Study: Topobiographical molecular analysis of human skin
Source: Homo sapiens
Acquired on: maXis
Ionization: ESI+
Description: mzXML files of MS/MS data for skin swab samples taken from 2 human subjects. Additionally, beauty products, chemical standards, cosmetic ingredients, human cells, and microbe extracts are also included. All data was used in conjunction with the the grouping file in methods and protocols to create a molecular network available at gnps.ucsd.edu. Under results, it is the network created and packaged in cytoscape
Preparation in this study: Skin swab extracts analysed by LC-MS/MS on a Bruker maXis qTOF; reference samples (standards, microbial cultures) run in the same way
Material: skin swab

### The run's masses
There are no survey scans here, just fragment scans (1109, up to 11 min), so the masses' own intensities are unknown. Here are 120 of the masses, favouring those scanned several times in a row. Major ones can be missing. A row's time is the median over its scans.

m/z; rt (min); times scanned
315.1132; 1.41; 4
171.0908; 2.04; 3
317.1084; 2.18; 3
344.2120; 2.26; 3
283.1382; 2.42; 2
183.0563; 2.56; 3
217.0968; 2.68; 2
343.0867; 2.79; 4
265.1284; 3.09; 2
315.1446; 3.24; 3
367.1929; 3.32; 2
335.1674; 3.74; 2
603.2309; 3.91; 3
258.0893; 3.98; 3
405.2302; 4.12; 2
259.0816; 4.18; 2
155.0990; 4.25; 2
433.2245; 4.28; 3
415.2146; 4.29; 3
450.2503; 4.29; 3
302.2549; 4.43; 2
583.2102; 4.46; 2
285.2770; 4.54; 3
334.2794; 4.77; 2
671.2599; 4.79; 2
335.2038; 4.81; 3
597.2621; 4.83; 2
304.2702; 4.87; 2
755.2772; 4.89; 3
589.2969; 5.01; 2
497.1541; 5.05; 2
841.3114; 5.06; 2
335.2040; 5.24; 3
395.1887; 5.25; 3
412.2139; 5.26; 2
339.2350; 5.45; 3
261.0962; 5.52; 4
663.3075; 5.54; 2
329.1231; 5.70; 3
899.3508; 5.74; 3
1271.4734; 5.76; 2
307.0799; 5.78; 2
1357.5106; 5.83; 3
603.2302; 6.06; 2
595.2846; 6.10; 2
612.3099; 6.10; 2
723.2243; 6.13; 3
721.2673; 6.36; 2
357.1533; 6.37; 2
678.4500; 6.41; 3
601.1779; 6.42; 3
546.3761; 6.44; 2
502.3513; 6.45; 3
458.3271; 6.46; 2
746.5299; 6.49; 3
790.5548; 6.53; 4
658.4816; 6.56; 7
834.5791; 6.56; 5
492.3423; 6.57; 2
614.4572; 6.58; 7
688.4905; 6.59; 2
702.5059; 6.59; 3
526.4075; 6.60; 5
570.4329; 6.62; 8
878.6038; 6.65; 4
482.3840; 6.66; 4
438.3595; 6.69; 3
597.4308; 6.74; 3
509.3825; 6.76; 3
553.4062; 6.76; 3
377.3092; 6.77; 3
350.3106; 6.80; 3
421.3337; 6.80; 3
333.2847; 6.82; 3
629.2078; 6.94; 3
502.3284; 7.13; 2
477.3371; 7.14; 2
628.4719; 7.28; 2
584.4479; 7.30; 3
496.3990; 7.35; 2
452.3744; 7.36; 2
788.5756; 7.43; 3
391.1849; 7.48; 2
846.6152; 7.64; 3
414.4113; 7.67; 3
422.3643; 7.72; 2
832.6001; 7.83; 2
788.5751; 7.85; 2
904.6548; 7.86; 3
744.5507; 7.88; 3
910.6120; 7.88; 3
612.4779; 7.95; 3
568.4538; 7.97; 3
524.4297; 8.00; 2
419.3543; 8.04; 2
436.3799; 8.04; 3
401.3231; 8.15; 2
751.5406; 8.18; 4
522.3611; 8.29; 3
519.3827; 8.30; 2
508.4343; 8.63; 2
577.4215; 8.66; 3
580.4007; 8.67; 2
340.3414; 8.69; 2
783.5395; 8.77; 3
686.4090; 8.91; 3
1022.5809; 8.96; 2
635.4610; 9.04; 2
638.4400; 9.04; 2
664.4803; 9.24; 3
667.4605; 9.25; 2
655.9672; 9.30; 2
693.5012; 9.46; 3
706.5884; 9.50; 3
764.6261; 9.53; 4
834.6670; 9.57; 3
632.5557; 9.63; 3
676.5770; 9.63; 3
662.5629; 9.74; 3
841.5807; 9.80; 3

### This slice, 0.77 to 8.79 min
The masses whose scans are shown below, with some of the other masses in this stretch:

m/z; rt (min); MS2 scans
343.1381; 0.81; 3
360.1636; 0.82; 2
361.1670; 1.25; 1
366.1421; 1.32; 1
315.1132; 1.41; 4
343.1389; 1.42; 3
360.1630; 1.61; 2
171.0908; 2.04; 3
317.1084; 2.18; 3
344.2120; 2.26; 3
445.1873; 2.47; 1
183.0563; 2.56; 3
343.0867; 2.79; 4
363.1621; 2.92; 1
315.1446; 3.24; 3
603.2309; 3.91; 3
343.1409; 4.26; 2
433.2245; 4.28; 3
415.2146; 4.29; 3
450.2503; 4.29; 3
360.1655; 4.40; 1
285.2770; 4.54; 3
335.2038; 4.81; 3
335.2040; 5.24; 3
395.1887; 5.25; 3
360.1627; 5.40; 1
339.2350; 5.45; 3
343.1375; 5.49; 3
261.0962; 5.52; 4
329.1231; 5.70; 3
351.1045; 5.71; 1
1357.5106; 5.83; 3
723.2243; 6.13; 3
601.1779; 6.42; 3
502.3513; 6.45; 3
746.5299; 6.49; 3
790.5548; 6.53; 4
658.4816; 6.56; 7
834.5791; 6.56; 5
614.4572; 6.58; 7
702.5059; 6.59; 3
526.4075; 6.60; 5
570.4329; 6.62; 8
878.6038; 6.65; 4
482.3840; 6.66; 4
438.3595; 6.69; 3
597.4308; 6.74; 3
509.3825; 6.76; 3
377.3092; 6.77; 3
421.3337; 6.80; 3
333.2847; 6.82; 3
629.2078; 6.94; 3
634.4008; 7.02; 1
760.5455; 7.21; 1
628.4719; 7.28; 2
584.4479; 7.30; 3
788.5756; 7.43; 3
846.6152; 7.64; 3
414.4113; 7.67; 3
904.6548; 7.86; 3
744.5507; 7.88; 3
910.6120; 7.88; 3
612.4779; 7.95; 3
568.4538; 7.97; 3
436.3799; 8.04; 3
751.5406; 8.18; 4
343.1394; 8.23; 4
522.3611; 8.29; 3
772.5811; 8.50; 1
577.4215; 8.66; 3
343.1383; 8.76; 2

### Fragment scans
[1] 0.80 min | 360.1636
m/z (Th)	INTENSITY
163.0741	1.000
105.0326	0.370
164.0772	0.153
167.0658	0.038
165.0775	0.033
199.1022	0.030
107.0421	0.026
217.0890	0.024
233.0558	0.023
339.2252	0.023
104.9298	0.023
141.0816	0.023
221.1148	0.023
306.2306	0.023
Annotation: C16H26NO8+; most likely C16H22O8 as [M+NH4]+. No structure assigned. This scan alone may not settle the call. Estimated probability 0.73.
Peaks: 163.0741 C10H11O2+ | 105.0326 C7H5O+

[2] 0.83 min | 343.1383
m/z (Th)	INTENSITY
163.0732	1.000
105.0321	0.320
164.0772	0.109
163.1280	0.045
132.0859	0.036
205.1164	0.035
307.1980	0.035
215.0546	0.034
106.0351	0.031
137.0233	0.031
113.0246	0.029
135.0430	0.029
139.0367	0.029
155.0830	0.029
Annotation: Best ion formula, uncertain: C16H23O8+. This ion alone may not settle the call. Estimated probability 0.58.
Peaks: 163.0732 C10H11O2+ | 105.0321 C7H5O+

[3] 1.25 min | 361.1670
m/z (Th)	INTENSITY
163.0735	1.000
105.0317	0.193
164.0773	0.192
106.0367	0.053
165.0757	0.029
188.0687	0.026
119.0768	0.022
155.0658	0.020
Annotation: Best ion formula, uncertain: C20H25O6+. This ion alone may not settle the call. Estimated probability 0.54.
Peaks: 163.0735 C10H11O2+ | 105.0317 C7H5O+

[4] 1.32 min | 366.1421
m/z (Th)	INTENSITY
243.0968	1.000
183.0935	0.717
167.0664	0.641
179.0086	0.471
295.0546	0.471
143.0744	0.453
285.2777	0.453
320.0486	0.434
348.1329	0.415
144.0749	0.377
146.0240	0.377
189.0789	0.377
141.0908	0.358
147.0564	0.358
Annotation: Best ion formula, uncertain: C20H20N3O4+. This scan alone may not settle the call. Estimated probability 0.61.
Peaks: 348.1329 C20H18N3O3+ loss of H2O | 144.0749 C5H10N3O2+ | 141.0908 C8H13O2+
Chance of each structure for C20H19N3O4 [M+H]+: CC(=O)c1ccc(NC(=O)NC(Cc2c[nH]c3ccccc23)C(=O)O)cc1 0.25 | something else 0.75

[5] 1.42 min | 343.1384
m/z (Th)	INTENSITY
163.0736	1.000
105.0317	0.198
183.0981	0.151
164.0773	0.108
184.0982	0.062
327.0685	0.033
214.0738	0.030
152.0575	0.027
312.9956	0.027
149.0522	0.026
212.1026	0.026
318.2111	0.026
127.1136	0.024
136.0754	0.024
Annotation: Best ion formula, uncertain: C16H23O8+. This ion alone may not settle the call. Estimated probability 0.56.
Peaks: 163.0736 C10H11O2+ | 105.0317 C7H5O+

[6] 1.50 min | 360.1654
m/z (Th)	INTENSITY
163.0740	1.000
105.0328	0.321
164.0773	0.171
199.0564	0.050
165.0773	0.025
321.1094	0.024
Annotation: Best ion formula, uncertain: C16H26NO8+. This scan alone may not settle the call. Estimated probability 0.73.
Peaks: 163.0740 C10H11O2+ | 105.0328 C7H5O+

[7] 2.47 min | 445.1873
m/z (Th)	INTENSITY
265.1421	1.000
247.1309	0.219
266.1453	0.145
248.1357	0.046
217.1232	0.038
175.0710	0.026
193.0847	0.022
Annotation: Best ion formula, uncertain: C22H30NaO8+. This scan alone may not settle the call. Estimated probability 0.60.

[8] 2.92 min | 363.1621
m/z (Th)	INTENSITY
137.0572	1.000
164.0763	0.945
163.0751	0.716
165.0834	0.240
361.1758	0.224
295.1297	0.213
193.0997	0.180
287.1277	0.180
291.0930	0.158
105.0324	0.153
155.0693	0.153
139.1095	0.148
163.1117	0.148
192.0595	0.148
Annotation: Best ion formula, uncertain: C20H24FO5+. This scan alone may not settle the call. Estimated probability 0.76.
Peaks: 139.1095 C9H15O+ | 137.0572 C8H9O2+

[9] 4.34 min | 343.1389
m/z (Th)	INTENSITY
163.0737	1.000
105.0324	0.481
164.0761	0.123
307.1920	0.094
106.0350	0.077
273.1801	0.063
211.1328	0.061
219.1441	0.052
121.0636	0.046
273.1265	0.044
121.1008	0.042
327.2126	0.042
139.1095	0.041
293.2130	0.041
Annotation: Best ion formula, uncertain: C16H23O8+. This ion alone may not settle the call. Estimated probability 0.81.
Peaks: 211.1328 C12H19O3+ | 163.0737 C10H11O2+ | 139.1095 C9H15O+ | 121.1008 C9H13+ | 121.0636 C8H9O+ | 105.0324 C7H5O+

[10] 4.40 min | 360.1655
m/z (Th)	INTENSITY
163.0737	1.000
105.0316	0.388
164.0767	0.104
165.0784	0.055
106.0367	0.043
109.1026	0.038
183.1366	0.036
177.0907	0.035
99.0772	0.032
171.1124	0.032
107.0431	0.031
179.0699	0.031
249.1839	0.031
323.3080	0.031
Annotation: C16H26NO8+; most likely C16H22O8 as [M+NH4]+. No structure assigned. Estimated probability 0.82.
Peaks: 163.0737 C10H11O2+ | 105.0316 C7H5O+

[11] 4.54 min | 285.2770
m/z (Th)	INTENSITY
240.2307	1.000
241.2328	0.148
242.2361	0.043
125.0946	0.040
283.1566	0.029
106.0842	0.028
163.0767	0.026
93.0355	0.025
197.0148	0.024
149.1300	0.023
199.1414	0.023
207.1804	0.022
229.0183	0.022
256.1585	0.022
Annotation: Best ion formula, uncertain: C18H37O2+. This scan alone may not settle the call.

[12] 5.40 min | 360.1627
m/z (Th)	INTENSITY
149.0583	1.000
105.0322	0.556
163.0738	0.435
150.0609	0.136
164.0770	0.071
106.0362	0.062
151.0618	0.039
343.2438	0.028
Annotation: Best ion formula, uncertain: C16H26NO8+. Estimated probability 0.61.
Peaks: 163.0738 C10H11O2+ | 149.0583 C9H9O2+ | 105.0322 C7H5O+

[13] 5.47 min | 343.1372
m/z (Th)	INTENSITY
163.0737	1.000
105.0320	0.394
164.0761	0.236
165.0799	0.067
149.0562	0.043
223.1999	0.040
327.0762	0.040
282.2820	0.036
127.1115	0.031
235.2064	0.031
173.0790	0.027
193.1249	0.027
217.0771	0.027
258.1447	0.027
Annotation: Best ion formula, uncertain: C16H23O8+. Estimated probability 0.65.
Peaks: 163.0737 C10H11O2+ | 105.0320 C7H5O+
Chance of each structure for C16H22O8 [M+H]+: O=C(OCCCOC1OC(CO)C(O)C(O)C1O)c1ccccc1 (in silico) 0.10 | something else 0.90

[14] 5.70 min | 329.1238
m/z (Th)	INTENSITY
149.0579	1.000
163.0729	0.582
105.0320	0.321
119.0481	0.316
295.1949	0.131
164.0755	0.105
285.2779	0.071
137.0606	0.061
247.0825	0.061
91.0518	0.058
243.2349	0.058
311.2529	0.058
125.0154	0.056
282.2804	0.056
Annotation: C16H17N4O4+; most likely C16H16N4O4 as [M+H]+. No structure assigned. Estimated probability 0.85.
Peaks: 149.0579 C9H9O2+ | 137.0606 C8H9O2+ | 119.0481 C8H7O+ | 105.0320 C7H5O+

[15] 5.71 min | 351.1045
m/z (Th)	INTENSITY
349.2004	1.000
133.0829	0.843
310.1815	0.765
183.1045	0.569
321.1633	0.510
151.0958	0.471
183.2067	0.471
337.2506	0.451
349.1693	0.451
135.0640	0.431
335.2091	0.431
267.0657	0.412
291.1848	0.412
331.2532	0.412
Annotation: Comes out with scan 14, and together they fit one molecule, C16H16N4O4, as [M+H]+ there and [M+Na]+ here. So this ion is probably C16H16N4NaO4+.

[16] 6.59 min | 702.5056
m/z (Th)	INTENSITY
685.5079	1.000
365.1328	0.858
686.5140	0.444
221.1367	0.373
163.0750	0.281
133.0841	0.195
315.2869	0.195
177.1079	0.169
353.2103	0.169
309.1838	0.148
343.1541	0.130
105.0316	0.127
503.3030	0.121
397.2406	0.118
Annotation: Best ion formula, uncertain: C38H73NO8P+. The call may need more than this one scan. Estimated probability 0.67.
Peaks: 343.1541 C20H23O5+ | 315.2869 C19H39O3+ | 163.0750 C10H11O2+ | 105.0316 C7H5O+

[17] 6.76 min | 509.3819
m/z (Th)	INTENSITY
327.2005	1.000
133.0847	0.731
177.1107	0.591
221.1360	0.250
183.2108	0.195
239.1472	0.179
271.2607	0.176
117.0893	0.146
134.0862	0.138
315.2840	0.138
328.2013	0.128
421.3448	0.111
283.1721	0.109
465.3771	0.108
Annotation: Best ion formula, uncertain: C30H53O6+. This scan alone may not settle the call. Estimated probability 0.76.
Peaks: 315.2840 C19H39O3+ | 271.2607 C17H35O2+ | 239.1472 C10H23O6+ | 183.2108 C13H27+ | 117.0893 C6H13O2+

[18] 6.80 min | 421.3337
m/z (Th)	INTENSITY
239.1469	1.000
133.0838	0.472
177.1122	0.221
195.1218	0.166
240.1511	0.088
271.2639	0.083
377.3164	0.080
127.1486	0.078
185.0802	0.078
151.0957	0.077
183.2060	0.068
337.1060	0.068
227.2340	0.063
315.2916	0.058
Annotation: Best ion formula, uncertain: C26H45O4+. This scan alone may not settle the call. Much of the strong signal is not assigned to this ion.

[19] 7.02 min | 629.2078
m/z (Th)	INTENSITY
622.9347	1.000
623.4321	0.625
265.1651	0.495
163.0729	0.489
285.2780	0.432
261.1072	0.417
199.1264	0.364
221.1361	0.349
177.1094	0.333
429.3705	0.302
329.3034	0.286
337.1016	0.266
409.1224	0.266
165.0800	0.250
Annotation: Best ion formula, uncertain: C26H38NaO16+. This ion alone may not settle the call.

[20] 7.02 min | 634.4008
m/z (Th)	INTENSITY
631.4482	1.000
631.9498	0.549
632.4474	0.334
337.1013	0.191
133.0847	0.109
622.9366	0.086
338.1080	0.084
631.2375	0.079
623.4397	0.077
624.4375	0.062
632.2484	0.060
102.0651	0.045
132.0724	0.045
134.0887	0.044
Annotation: Best ion formula, uncertain: C32H61NO9P+. This scan alone may not settle the call. Much of the strong signal is not assigned to this ion.

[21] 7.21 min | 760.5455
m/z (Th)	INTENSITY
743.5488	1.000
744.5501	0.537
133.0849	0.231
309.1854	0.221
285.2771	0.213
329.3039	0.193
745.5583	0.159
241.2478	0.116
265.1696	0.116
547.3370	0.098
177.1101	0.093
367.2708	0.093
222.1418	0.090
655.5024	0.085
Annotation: Best ion formula, uncertain: C37H78NO14+.

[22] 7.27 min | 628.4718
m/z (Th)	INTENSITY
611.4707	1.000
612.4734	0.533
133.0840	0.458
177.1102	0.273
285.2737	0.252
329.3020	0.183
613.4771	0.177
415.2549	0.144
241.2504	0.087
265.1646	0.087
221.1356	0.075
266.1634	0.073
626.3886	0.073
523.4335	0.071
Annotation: Best ion formula, uncertain: C34H66N3O5S+. Estimated probability 0.50.
Peaks: 523.4335 C32H59O5+ | 329.3020 C20H41O3+ | 266.1634 C17H20N3+ | 241.2504 C16H33O+
Chance of each structure for C34H65N3O5S [M+H]+: Squalamine, CC(C)C(CCC(C)C1CCC2C3C(O)CC4CC(NCCCNCCCCN)CCC4(C)C3CCC12C)OS(=O)(=O)O 0.35 | something else 0.65

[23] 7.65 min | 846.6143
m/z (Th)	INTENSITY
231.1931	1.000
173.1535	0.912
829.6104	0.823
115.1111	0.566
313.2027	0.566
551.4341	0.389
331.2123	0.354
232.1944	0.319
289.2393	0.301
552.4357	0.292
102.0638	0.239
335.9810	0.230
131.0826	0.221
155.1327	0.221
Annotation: Best ion formula, uncertain: C46H89NO10P+. This scan alone may not settle the call. Estimated probability 0.69.
Peaks: 552.4357 C29H63NO6P+ | 231.1931 C13H27O3+ | 173.1535 C10H21O2+ | 115.1111 C7H15O+

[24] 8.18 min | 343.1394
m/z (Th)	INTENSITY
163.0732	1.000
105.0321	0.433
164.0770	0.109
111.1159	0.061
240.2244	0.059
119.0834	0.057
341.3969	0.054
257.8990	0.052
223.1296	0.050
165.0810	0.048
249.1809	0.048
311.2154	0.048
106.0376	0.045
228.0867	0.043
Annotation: Best ion formula, uncertain: C16H23O8+. Estimated probability 0.65.
Peaks: 223.1296 C13H19O3+ | 163.0732 C10H11O2+ | 119.0834 C9H11+ | 111.1159 C8H15+ | 105.0321 C7H5O+
Chance of each structure for C16H22O8 [M+H]+: O=C(OCCCOC1OC(CO)C(O)C(O)C1O)c1ccccc1 (in silico) 0.10 | something else 0.90

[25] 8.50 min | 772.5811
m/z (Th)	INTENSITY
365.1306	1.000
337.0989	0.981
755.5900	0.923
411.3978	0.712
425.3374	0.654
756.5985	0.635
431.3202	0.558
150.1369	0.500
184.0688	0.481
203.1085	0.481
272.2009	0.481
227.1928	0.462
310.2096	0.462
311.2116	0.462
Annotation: Best ion formula, uncertain: C43H83NO8P+.

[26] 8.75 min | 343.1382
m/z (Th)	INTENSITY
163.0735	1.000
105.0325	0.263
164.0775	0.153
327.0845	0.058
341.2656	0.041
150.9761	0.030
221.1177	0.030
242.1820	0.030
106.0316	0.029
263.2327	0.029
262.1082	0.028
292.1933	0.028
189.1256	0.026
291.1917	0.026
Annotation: C16H23O8+; most likely C16H22O8 as [M+H]+. No structure assigned. This scan alone may not settle the call. Estimated probability 0.72.
Peaks: 163.0735 C10H11O2+ | 105.0325 C7H5O+

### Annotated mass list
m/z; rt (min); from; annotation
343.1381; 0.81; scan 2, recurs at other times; tentatively C16H23O8+ (perhaps background, or a peak's tail)
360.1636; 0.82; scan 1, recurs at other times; probably C16H22O8 [M+NH4]+ (perhaps background, or a peak's tail)
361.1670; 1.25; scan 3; tentatively C20H25O6+
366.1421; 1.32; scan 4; tentatively C20H20N3O4+
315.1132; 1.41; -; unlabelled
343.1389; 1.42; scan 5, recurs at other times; tentatively C16H23O8+ (perhaps background, or a peak's tail)
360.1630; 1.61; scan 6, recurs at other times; tentatively C16H26NO8+ (perhaps background, or a peak's tail)
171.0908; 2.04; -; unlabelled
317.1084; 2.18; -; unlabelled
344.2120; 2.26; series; likely a PEG-type polymer or detergent, in a series with steps of C2H4O
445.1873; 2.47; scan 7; tentatively C22H30NaO8+
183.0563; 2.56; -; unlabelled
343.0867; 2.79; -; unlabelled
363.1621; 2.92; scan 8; tentatively C20H24FO5+
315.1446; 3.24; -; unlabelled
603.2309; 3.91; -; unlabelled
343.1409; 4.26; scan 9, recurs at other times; tentatively C16H23O8+ (perhaps background, or a peak's tail)
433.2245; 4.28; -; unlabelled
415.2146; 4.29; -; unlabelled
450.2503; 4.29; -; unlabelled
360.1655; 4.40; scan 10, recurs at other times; probably C16H22O8 [M+NH4]+ (perhaps background, or a peak's tail)
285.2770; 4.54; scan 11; tentatively C18H37O2+
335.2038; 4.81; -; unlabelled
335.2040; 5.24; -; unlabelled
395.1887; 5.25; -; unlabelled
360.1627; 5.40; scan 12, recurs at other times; tentatively C16H26NO8+ (perhaps background, or a peak's tail)
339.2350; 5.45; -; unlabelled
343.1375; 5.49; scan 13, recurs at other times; tentatively C16H23O8+ (perhaps background, or a peak's tail)
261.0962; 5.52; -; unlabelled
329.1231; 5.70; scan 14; probably C16H16N4O4 [M+H]+
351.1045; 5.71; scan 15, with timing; probably [M+Na]+ of the molecule that gives 329.1231 (C16H16N4O4)
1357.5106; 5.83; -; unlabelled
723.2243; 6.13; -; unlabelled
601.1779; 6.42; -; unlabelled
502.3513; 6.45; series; likely a PEG-type polymer or detergent, in a series with steps of C2H4O
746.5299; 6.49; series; likely a PEG-type polymer or detergent, in a series with steps of C2H4O
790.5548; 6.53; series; likely a PEG-type polymer or detergent, in a series with steps of C2H4O
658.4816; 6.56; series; likely a PEG-type polymer or detergent, in a series with steps of C2H4O
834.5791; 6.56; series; likely a PEG-type polymer or detergent, in a series with steps of C2H4O
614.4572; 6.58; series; likely a PEG-type polymer or detergent, in a series with steps of C2H4O
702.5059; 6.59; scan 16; tentatively C38H73NO8P+, in a PEG-type series, so probably a contaminant
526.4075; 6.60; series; likely a PEG-type polymer or detergent, in a series with steps of C2H4O
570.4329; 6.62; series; likely a PEG-type polymer or detergent, in a series with steps of C2H4O
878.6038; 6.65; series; likely a PEG-type polymer or detergent, in a series with steps of C2H4O
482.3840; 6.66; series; likely a PEG-type polymer or detergent, in a series with steps of C2H4O
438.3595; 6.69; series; likely a PEG-type polymer or detergent, in a series with steps of C2H4O
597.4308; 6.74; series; likely a PEG-type polymer or detergent, in a series with steps of C2H4O
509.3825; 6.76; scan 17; tentatively C30H53O6+, in a PEG-type series, so probably a contaminant
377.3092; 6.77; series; likely a PEG-type polymer or detergent, in a series with steps of C2H4O
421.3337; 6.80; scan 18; tentatively C26H45O4+ (the spectrum may be mixed), in a PEG-type series, so probably a contaminant
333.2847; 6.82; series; likely a PEG-type polymer or detergent, in a series with steps of C2H4O
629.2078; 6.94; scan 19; tentatively C26H38NaO16+
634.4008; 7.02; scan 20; tentatively C32H61NO9P+ (the spectrum may be mixed), in a PEG-type series, so probably a contaminant
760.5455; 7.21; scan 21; tentatively C37H78NO14+
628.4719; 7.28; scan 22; tentatively C34H66N3O5S+
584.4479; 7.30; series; likely a PEG-type polymer or detergent, in a series with steps of C2H4O
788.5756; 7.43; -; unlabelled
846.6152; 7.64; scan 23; tentatively C46H89NO10P+
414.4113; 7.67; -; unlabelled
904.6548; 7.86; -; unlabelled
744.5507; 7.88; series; likely a PEG-type polymer or detergent, in a series with steps of C2H4O
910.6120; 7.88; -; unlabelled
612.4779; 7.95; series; likely a PEG-type polymer or detergent, in a series with steps of C2H4O
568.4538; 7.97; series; likely a PEG-type polymer or detergent, in a series with steps of C2H4O
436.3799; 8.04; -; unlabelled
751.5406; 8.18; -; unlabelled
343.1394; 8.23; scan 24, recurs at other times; tentatively C16H23O8+ (perhaps background, or a peak's tail)
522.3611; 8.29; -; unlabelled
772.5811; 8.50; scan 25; tentatively C43H83NO8P+
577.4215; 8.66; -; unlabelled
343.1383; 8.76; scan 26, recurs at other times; probably C16H22O8 [M+H]+ (perhaps background, or a peak's tail)

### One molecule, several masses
- At 5.70 min, 2 masses probably come from one molecule, C16H16N4O4: 329.1231 [M+H]+ and 351.1045 [M+Na]+.